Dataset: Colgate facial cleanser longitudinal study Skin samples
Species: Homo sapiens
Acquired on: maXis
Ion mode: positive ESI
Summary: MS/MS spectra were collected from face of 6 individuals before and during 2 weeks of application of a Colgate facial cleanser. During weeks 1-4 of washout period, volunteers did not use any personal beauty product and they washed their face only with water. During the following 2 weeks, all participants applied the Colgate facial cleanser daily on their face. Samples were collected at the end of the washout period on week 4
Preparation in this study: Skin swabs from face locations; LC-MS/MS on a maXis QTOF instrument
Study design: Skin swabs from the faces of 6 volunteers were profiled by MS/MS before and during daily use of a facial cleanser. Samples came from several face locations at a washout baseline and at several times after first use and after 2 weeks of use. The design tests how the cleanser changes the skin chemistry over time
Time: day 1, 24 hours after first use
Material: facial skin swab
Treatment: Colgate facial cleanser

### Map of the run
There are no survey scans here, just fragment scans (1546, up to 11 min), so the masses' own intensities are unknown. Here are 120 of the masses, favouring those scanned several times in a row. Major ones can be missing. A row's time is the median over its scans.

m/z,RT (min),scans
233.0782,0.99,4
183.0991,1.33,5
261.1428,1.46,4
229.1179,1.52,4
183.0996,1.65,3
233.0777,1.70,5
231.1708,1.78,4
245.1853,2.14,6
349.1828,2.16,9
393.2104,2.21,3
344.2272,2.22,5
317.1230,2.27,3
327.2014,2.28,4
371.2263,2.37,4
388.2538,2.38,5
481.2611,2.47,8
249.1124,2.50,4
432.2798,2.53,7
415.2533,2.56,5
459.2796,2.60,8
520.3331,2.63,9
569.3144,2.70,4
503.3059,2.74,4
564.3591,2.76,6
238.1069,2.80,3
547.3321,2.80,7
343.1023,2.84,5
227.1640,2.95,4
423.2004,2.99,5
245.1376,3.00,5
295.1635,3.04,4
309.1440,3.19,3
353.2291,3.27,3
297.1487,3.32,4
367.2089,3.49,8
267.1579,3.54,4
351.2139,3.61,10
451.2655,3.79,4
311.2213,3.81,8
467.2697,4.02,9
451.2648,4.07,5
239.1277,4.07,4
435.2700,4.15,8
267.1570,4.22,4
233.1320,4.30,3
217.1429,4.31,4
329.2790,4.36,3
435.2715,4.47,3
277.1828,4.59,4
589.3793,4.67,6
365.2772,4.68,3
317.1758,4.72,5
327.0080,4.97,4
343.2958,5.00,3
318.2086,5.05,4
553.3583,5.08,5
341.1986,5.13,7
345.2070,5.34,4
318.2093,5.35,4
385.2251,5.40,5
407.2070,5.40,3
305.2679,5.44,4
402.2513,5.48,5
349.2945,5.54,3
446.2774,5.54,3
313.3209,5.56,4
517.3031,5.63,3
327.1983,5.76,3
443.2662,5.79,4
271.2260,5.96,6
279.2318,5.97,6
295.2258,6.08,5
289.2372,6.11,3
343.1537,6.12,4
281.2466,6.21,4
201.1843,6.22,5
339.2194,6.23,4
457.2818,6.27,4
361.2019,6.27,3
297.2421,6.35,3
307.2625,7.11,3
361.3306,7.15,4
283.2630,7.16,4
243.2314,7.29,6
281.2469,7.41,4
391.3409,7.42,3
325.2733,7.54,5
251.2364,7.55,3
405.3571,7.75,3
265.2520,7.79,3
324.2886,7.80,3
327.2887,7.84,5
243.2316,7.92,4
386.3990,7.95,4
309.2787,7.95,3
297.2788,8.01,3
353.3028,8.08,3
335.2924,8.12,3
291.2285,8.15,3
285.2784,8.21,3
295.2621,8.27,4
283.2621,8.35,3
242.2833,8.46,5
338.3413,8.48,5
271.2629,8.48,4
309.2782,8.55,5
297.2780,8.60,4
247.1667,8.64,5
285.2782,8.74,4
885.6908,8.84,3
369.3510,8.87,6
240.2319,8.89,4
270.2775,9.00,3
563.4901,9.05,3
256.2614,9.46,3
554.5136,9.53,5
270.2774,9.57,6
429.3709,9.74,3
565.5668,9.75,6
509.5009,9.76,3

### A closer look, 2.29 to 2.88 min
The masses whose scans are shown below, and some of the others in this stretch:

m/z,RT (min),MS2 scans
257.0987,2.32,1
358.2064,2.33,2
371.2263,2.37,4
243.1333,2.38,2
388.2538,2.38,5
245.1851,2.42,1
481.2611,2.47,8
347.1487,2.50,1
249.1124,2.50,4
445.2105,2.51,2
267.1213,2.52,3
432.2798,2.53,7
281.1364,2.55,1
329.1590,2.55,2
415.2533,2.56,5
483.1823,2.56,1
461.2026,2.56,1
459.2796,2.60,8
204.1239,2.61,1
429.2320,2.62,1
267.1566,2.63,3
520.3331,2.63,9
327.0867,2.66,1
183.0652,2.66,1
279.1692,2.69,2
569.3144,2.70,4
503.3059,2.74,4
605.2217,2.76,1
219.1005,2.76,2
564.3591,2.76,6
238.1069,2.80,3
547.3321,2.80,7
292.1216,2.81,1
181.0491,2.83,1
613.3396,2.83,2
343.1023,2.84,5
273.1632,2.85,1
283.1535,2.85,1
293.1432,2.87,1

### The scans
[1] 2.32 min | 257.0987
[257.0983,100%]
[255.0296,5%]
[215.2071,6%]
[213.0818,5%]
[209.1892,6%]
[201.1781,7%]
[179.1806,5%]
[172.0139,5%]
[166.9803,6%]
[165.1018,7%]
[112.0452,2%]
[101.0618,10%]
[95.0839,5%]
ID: Best ion formula, uncertain: C10H18NaO6+. Another ion of the same compound would help confirm this.

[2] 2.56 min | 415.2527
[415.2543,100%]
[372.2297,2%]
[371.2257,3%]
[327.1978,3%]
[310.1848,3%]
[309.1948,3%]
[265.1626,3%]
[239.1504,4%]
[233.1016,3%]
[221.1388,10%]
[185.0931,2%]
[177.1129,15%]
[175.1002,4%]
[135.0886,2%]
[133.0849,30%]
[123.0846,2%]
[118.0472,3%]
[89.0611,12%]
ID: [M+H]+ of C18H38O10, probably Nonaethylene glycol, OCCOCCOCCOCCOCCOCCOCCOCCOCCO. A better scan would help confirm this. Confidence 0.77.
Annotated peaks:
m/z 133.0849 C6H13O3+
m/z 177.1129 C8H17O4+
m/z 221.1388 C10H21O5+
m/z 239.1504 C10H23O6+
m/z 265.1626 C12H25O6+
m/z 371.2257 C16H35O9+
m/z 415.2543 precursor
Candidates for C18H38O10 [M+H]+, with the chance of each:
Nonaethylene glycol, OCCOCCOCCOCCOCCOCCOCCOCCOCCO (77%)
OCCOCCOCCOCC(COCCO)COCCOCCOCCO (5%)
COCOCOCCCOCOCCCOCOCCCOCCOCCO (4%)
not listed (14%)

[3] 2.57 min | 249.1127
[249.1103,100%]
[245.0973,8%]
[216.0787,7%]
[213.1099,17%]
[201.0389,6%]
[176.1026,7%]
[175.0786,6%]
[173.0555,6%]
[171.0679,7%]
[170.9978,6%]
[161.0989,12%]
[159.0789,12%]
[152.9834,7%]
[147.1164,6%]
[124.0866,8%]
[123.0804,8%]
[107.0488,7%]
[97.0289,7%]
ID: Best ion formula, uncertain: C14H17O4+. A better scan would help confirm this.

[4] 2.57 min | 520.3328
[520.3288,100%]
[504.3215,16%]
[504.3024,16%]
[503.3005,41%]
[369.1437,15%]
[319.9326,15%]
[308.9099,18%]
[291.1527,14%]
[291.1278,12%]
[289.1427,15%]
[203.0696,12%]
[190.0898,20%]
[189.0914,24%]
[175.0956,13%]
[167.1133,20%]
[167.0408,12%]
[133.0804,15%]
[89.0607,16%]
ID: Best ion formula, uncertain: C22H50NO12+. A better scan would help confirm this.

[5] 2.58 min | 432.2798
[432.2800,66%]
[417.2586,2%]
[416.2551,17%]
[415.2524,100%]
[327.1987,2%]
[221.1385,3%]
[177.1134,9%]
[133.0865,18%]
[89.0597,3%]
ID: Comes out with scan 2, and together they fit one molecule, C18H38O10, as [M+H]+ there and [M+NH4]+ here. [M+NH4]+ of C18H38O10, probably Nonaethylene glycol, OCCOCCOCCOCCOCCOCCOCCOCCOCCO. Confidence 0.87. Likely class: Organooxygen compounds.
Annotated peaks:
m/z 133.0865 C6H13O3+
m/z 415.2524 C18H39O10+
m/z 432.2800 precursor
Candidates for C18H38O10 [M+NH4]+, with the chance of each:
Nonaethylene glycol, OCCOCCOCCOCCOCCOCCOCCOCCOCCO (87%)
not listed (13%)

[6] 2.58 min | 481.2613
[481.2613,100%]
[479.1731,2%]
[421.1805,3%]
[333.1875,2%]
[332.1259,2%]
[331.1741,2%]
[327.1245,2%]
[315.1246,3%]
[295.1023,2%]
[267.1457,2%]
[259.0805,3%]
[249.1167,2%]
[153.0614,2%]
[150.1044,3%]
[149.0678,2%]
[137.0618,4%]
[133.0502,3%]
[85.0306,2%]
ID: The ion is C20H42NaO11+. Another ion of the same compound would help confirm this.

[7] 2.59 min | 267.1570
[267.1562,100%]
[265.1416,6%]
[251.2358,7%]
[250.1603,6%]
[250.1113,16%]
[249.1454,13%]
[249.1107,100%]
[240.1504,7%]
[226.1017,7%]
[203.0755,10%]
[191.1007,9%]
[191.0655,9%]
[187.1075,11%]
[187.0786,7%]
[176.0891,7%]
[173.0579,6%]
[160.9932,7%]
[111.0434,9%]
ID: Best ion formula, uncertain: C15H23O4+. A better scan would help confirm this. Much of the strong signal is not assigned to this ion.

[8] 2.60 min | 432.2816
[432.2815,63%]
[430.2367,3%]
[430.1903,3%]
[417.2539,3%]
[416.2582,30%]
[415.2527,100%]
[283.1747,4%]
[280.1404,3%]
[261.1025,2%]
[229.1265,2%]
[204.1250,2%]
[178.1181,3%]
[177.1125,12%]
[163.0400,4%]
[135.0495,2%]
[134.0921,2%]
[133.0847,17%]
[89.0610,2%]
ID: Elutes with scan 2, and together they fit one molecule, C18H38O10, as [M+H]+ there and [M+NH4]+ here. [M+NH4]+ of C18H38O10, probably Nonaethylene glycol, OCCOCCOCCOCCOCCOCCOCCOCCOCCO. Confidence 0.83. Likely class: Organooxygen compounds.
Annotated peaks:
m/z 133.0847 C6H13O3+
m/z 177.1125 C8H17O4+
m/z 283.1747 C12H27O7+
m/z 415.2527 C18H39O10+
m/z 432.2815 precursor
Candidates for C18H38O10 [M+NH4]+, with the chance of each:
Nonaethylene glycol, OCCOCCOCCOCCOCCOCCOCCOCCOCCO (83%)
not listed (17%)

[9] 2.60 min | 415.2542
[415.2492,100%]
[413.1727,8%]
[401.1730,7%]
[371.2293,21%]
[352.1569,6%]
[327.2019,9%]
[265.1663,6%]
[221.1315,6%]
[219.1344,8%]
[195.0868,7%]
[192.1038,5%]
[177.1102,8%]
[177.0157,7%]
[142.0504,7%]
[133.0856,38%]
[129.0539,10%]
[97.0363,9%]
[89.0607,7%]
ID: Low-mass fragments fit 89.0607 C4H9O2+. Often a marker: 89.0607 (polyethylene glycol unit); isomers are possible. No confident formula. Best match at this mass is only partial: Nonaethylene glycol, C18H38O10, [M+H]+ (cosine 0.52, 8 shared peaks).

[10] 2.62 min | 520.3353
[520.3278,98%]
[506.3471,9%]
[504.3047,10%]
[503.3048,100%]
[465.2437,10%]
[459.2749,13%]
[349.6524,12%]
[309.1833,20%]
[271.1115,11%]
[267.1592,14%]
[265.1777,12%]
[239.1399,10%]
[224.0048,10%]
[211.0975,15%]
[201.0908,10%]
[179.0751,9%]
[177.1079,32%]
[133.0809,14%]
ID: [M+NH4]+ of C22H46O12, probably undecaethylene glycol, OCCOCCOCCOCCOCCOCCOCCOCCOCCOCCOCCO. A better scan would help confirm this. Confidence 0.78.
Annotated peaks:
m/z 201.0908 C13H13O2+
m/z 211.0975 C11H15O4+
m/z 265.1777 C16H25O3+
m/z 267.1592 C15H23O4+
m/z 503.3048 C22H47O12+
m/z 504.3047 C21H46NO12+
m/z 520.3278 precursor
Candidates for C22H46O12 [M+NH4]+, with the chance of each:
undecaethylene glycol, OCCOCCOCCOCCOCCOCCOCCOCCOCCOCCOCCO (78%)
not listed (22%)

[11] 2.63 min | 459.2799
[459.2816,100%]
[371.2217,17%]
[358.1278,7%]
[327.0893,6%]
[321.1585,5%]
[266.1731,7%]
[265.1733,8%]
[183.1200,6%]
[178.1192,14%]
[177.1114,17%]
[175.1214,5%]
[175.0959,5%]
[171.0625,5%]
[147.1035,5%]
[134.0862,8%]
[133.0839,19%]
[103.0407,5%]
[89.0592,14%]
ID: The ion is C20H43O11+.

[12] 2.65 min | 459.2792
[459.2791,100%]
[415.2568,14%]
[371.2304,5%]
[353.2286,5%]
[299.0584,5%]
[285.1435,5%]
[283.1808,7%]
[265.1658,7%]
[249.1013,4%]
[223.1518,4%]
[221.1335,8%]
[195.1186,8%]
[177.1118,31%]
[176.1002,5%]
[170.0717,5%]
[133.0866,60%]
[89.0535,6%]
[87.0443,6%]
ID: [M+H]+ of C20H42O11, probably decaethylene glycol, OCCOCCOCCOCCOCCOCCOCCOCCOCCOCCO. Confidence 0.83. Likely class: Organooxygen compounds.
Annotated peaks:
m/z 87.0443 C4H7O2+
m/z 133.0866 C6H13O3+
m/z 177.1118 C8H17O4+
m/z 221.1335 C17H17+
m/z 265.1658 C12H25O6+
m/z 459.2791 precursor
Candidates for C20H42O11 [M+H]+, with the chance of each:
decaethylene glycol, OCCOCCOCCOCCOCCOCCOCCOCCOCCOCCO (83%)
not listed (17%)

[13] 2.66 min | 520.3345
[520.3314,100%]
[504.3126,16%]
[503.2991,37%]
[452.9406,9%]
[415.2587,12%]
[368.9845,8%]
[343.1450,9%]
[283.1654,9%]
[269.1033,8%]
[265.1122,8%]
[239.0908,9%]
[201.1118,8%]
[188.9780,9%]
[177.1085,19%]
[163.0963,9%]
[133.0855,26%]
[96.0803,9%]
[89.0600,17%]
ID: Best ion formula, uncertain: C22H50NO12+. A better scan would help confirm this.

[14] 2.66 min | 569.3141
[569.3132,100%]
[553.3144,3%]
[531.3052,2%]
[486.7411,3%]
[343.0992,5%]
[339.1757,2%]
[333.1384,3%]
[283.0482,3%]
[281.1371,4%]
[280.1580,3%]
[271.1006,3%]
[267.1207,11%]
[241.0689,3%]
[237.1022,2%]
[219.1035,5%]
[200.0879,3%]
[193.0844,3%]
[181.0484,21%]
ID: [M+Na]+ of C24H50O13; a weak lead is dodecaethylene glycol, OCCOCCOCCOCCOCCOCCOCCOCCOCCOCCOCCOCCO or something close to it. Another ion of the same compound would help confirm this. Confidence 0.69.
Annotated peaks:
m/z 271.1006 C9H19O9+
m/z 333.1384 C11H25O11+
m/z 569.3132 precursor

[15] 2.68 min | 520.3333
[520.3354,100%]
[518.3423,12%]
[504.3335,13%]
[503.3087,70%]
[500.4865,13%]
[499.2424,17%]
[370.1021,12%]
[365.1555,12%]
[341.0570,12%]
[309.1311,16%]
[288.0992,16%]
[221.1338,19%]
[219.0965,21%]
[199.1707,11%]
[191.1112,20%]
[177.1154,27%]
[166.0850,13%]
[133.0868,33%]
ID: The ion is C22H50NO12+. A better scan would help confirm this.

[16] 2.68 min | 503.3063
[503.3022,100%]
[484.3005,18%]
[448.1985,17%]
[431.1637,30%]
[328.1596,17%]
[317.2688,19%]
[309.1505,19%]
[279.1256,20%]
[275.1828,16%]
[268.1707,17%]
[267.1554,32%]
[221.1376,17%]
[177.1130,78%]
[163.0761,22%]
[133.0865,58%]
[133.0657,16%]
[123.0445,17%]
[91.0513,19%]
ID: [M+H]+ of C22H46O12; best candidate, uncertain: undecaethylene glycol, OCCOCCOCCOCCOCCOCCOCCOCCOCCOCCOCCO.

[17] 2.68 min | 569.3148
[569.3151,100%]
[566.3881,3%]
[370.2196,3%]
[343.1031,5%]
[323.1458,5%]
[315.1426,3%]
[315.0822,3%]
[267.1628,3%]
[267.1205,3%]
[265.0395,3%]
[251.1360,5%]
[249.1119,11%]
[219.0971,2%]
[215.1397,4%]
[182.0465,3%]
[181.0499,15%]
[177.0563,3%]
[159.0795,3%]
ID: Best ion formula, uncertain: C24H50NaO13+. Another ion of the same compound would help confirm this.

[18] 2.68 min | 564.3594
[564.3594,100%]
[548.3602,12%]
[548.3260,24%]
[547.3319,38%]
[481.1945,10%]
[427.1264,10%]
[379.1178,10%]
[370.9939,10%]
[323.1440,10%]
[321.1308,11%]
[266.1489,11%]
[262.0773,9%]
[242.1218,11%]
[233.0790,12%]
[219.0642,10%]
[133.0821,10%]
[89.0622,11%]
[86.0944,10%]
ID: Appears at about the same time as scan 14, and the two masses fit one molecule, C24H50O13, as [M+Na]+ there and [M+NH4]+ here. The ion is then C24H54NO13+.

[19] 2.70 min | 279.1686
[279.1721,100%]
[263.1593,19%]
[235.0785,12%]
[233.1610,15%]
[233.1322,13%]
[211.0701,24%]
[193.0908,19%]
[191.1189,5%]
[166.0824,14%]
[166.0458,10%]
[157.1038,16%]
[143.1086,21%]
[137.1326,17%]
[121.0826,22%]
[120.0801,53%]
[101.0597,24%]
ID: [M+H]+ of C15H22N2O3; a weak lead is H-Leu-Phe-OH, CC(C)CC(N)C(=O)NC(Cc1ccccc1)C(=O)O or something close to it.

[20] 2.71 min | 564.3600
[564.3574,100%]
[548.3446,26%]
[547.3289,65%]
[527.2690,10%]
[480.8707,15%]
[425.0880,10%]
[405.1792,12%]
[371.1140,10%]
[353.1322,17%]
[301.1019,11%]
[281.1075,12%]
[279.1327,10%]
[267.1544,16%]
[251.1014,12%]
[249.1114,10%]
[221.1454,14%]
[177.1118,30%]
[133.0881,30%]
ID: Appears at about the same time as scan 14, and the two masses fit one molecule, C24H50O13, as [M+Na]+ there and [M+NH4]+ here. The ion is then C24H54NO13+.

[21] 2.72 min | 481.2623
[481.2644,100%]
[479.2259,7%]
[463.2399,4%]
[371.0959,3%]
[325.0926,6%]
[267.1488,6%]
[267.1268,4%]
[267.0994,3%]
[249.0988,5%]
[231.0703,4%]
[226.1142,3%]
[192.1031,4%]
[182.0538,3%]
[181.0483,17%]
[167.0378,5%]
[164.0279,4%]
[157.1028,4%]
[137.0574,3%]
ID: The ion is C20H42NaO11+. Another ion of the same compound would help confirm this.

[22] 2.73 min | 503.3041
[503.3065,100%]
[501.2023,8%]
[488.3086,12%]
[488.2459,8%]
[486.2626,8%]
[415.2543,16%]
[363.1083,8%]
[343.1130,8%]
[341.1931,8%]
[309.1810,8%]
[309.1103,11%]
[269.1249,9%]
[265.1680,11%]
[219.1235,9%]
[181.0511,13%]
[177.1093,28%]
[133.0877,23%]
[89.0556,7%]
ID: The ion is C22H47O12+. A better scan would help confirm this.

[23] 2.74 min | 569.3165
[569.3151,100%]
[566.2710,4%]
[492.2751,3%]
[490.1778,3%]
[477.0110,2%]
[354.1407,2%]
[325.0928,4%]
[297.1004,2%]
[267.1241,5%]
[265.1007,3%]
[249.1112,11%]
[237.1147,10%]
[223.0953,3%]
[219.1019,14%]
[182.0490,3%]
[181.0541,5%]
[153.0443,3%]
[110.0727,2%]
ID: Best ion formula, uncertain: C24H50NaO13+. Another ion of the same compound would help confirm this.

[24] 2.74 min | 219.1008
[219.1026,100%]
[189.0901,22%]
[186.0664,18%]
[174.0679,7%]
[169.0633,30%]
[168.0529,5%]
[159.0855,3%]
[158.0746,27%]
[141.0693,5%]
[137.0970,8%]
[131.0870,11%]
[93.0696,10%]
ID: [M+H-H2O]+ of C13H16O4, probably CC(=O)c1ccc2c(c1)C(O)C(C(C)(C)O)O2. Confidence 0.74.
Annotated peaks:
m/z 93.0696 C7H9+
m/z 137.0970 C9H13O+
m/z 141.0693 C11H9+
m/z 169.0633 C12H9O+
m/z 189.0901 C12H13O2+
m/z 219.1026 precursor
Candidates, with the chance of each:
CC(=O)c1ccc2c(c1)C(O)C(C(C)(C)O)O2 as [M+H-H2O]+ (74%)
6-(4-hydroxy-3-methoxyphenyl)hexa-3,5-dien-2-one, COc1cc(C=CC=CC(C)=O)ccc1O as [M+H]+ (3%)
not listed (23%)

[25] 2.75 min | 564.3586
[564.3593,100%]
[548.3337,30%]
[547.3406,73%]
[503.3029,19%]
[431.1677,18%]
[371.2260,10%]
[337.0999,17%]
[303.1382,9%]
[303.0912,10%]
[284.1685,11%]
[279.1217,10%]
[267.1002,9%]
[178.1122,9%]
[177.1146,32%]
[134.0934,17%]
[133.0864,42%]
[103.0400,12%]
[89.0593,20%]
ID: Appears at about the same time as scan 14, and the two masses fit one molecule, C24H50O13, as [M+Na]+ there and [M+NH4]+ here. So this ion is probably C24H54NO13+.
Annotated peaks:
m/z 89.0593 C4H9O2+
m/z 103.0400 C4H7O3+
m/z 133.0864 C6H13O3+
m/z 267.1002 C17H15O3+
m/z 279.1217 C15H19O5+
m/z 284.1685 C11H26NO7+
m/z 303.0912 C9H19O11+
m/z 337.0999 C9H21O13+
m/z 371.2260 C16H35O9+
m/z 503.3029 C22H47O12+
m/z 564.3593 precursor

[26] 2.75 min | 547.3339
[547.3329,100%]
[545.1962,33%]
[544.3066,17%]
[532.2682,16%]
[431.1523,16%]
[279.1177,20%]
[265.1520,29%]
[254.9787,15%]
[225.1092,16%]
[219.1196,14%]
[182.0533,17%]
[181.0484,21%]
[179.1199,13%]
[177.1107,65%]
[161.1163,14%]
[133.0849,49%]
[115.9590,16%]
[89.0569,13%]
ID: [M+H]+ of C24H50O13, probably dodecaethylene glycol, OCCOCCOCCOCCOCCOCCOCCOCCOCCOCCOCCOCCO.

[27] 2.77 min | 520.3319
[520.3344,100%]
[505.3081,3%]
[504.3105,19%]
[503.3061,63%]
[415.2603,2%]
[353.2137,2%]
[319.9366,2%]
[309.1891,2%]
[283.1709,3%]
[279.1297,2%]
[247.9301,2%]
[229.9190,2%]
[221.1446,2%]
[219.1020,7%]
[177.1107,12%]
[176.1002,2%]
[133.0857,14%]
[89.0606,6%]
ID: [M+NH4]+ of C22H46O12, probably undecaethylene glycol, OCCOCCOCCOCCOCCOCCOCCOCCOCCOCCOCCO. Confidence 0.83.
Annotated peaks:
m/z 89.0606 C4H9O2+
m/z 133.0857 C6H13O3+
m/z 177.1107 C8H17O4+
m/z 219.1020 C13H15O3+
m/z 283.1709 C19H23O2+
m/z 503.3061 C22H47O12+
m/z 520.3344 precursor
Candidates for C22H46O12 [M+NH4]+, with the chance of each:
undecaethylene glycol, OCCOCCOCCOCCOCCOCCOCCOCCOCCOCCOCCO (83%)
not listed (17%)

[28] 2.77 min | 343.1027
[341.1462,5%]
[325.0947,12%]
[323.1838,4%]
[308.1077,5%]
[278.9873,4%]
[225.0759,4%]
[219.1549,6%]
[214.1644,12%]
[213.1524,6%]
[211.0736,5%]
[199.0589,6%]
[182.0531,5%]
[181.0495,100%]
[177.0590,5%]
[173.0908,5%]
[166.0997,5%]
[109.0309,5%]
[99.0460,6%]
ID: Best ion formula, uncertain: C15H19O9+. Confidence 0.63.
Annotated peaks:
m/z 181.0495 C9H9O4+
m/z 199.0589 C9H11O5+
m/z 211.0736 C14H11O2+
m/z 225.0759 C11H13O5+

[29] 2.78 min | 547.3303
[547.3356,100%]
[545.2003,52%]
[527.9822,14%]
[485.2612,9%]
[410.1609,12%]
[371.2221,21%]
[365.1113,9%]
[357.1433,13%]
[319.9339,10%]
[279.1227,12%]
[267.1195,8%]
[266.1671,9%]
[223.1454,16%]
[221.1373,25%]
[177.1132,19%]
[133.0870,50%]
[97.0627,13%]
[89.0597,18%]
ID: Best ion formula, uncertain: C24H51O13+.

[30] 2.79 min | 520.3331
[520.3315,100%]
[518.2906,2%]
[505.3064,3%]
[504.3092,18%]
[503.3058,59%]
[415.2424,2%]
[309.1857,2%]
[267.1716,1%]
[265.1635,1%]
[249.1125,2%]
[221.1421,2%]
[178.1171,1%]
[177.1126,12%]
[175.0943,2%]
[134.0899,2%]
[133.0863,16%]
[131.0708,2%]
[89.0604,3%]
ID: [M+NH4]+ of C22H46O12, probably undecaethylene glycol, OCCOCCOCCOCCOCCOCCOCCOCCOCCOCCOCCO. Confidence 0.84.
Annotated peaks:
m/z 89.0604 C4H9O2+
m/z 133.0863 C6H13O3+
m/z 177.1126 C8H17O4+
m/z 503.3058 C22H47O12+
m/z 520.3315 precursor
Candidates for C22H46O12 [M+NH4]+, with the chance of each:
undecaethylene glycol, OCCOCCOCCOCCOCCOCCOCCOCCOCCOCCOCCO (84%)
not listed (16%)

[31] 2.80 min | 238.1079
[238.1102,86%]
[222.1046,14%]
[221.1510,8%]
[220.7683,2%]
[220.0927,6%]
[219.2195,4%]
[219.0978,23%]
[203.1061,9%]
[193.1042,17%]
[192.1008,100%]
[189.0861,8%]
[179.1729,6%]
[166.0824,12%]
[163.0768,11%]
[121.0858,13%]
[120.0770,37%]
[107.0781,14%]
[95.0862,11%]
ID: Neutral losses: C2H5NO2 to 163.0768. Ranked ion formulas (unconfirmed): C12H16NO4+, score 0.82. If right, neutral C12H15NO4, [M+H]+. Assuming C12H16NO4+: fragments: 192.1008 C11H14NO2+, 95.0862 C7H11+. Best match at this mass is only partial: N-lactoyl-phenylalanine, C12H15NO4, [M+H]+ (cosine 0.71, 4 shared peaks).

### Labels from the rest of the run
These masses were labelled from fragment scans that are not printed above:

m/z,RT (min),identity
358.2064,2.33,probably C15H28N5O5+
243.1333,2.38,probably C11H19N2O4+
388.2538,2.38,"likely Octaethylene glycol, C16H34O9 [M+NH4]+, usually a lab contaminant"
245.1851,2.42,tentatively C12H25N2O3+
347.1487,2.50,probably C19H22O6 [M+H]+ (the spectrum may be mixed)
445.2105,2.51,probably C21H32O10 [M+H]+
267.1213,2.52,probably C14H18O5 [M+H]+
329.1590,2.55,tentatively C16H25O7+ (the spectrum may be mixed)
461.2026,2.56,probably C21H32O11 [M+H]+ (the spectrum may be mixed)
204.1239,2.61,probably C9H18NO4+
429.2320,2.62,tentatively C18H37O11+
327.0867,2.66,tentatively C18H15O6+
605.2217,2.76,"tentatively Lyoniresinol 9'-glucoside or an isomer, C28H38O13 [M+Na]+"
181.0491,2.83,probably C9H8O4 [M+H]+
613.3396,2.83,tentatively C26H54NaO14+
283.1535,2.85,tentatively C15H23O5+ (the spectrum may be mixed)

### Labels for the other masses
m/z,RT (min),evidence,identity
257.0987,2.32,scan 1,tentatively C10H18NaO6+
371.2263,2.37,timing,"probably [M+H]+ of the molecule that gives 388.2538 (likely Octaethylene glycol), usually a lab contaminant"
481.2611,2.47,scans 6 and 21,"probably C20H42NaO11+, in a PEG-type series, so probably a contaminant"
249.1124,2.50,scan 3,tentatively C14H17O4+
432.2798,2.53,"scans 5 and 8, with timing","probably [M+NH4]+ of the molecule that gives 415.2533 (likely Nonaethylene glycol), usually a lab contaminant"
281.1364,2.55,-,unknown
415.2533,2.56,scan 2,"likely Nonaethylene glycol, C18H38O10 [M+H]+, usually a lab contaminant"
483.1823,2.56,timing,probably [M+Na]+ of the molecule that gives 461.2026 (C21H32O11)
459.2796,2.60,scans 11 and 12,"likely decaethylene glycol, C20H42O11 [M+H]+, usually a lab contaminant"
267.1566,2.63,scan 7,tentatively C15H23O4+ (the spectrum may be mixed)
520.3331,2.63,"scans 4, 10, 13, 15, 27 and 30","likely undecaethylene glycol, C22H46O12 [M+NH4]+, usually a lab contaminant"
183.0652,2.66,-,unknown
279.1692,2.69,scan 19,"tentatively H-Leu-Phe-OH or an isomer, C15H22N2O3 [M+H]+"
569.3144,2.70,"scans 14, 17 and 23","tentatively dodecaethylene glycol or an isomer, C24H50O13 [M+Na]+, usually a lab contaminant"
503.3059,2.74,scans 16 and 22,"tentatively undecaethylene glycol, C22H46O12 [M+H]+, usually a lab contaminant"
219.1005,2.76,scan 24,"likely CC(=O)c1ccc2c(c1)C(O)C(C(C)(C)O)O2, C13H16O4 [M+H-H2O]+"
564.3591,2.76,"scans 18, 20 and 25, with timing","probably [M+NH4]+ of the molecule that gives 547.3321 (likely dodecaethylene glycol), usually a lab contaminant"
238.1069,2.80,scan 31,unknown
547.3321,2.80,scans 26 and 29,"likely dodecaethylene glycol, C24H50O13 [M+H]+, usually a lab contaminant"
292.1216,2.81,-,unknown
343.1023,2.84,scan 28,tentatively C15H19O9+
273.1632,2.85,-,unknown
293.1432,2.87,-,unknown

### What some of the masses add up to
- At 2.38 min, 2 masses probably come from one molecule, likely Octaethylene glycol (C16H34O9), usually a lab contaminant: 388.2538 [M+NH4]+ and 371.2263 [M+H]+.
- At 2.56 min, 2 masses probably come from one molecule, likely Nonaethylene glycol (C18H38O10), usually a lab contaminant: 415.2533 [M+H]+ and 432.2798 [M+NH4]+.
- At 2.56 min, 2 masses probably come from one molecule, C21H32O11: 461.2026 [M+H]+ and 483.1823 [M+Na]+.
- At 2.80 min, 2 masses probably come from one molecule, likely dodecaethylene glycol (C24H50O13), usually a lab contaminant: 547.3321 [M+H]+ and 564.3591 [M+NH4]+.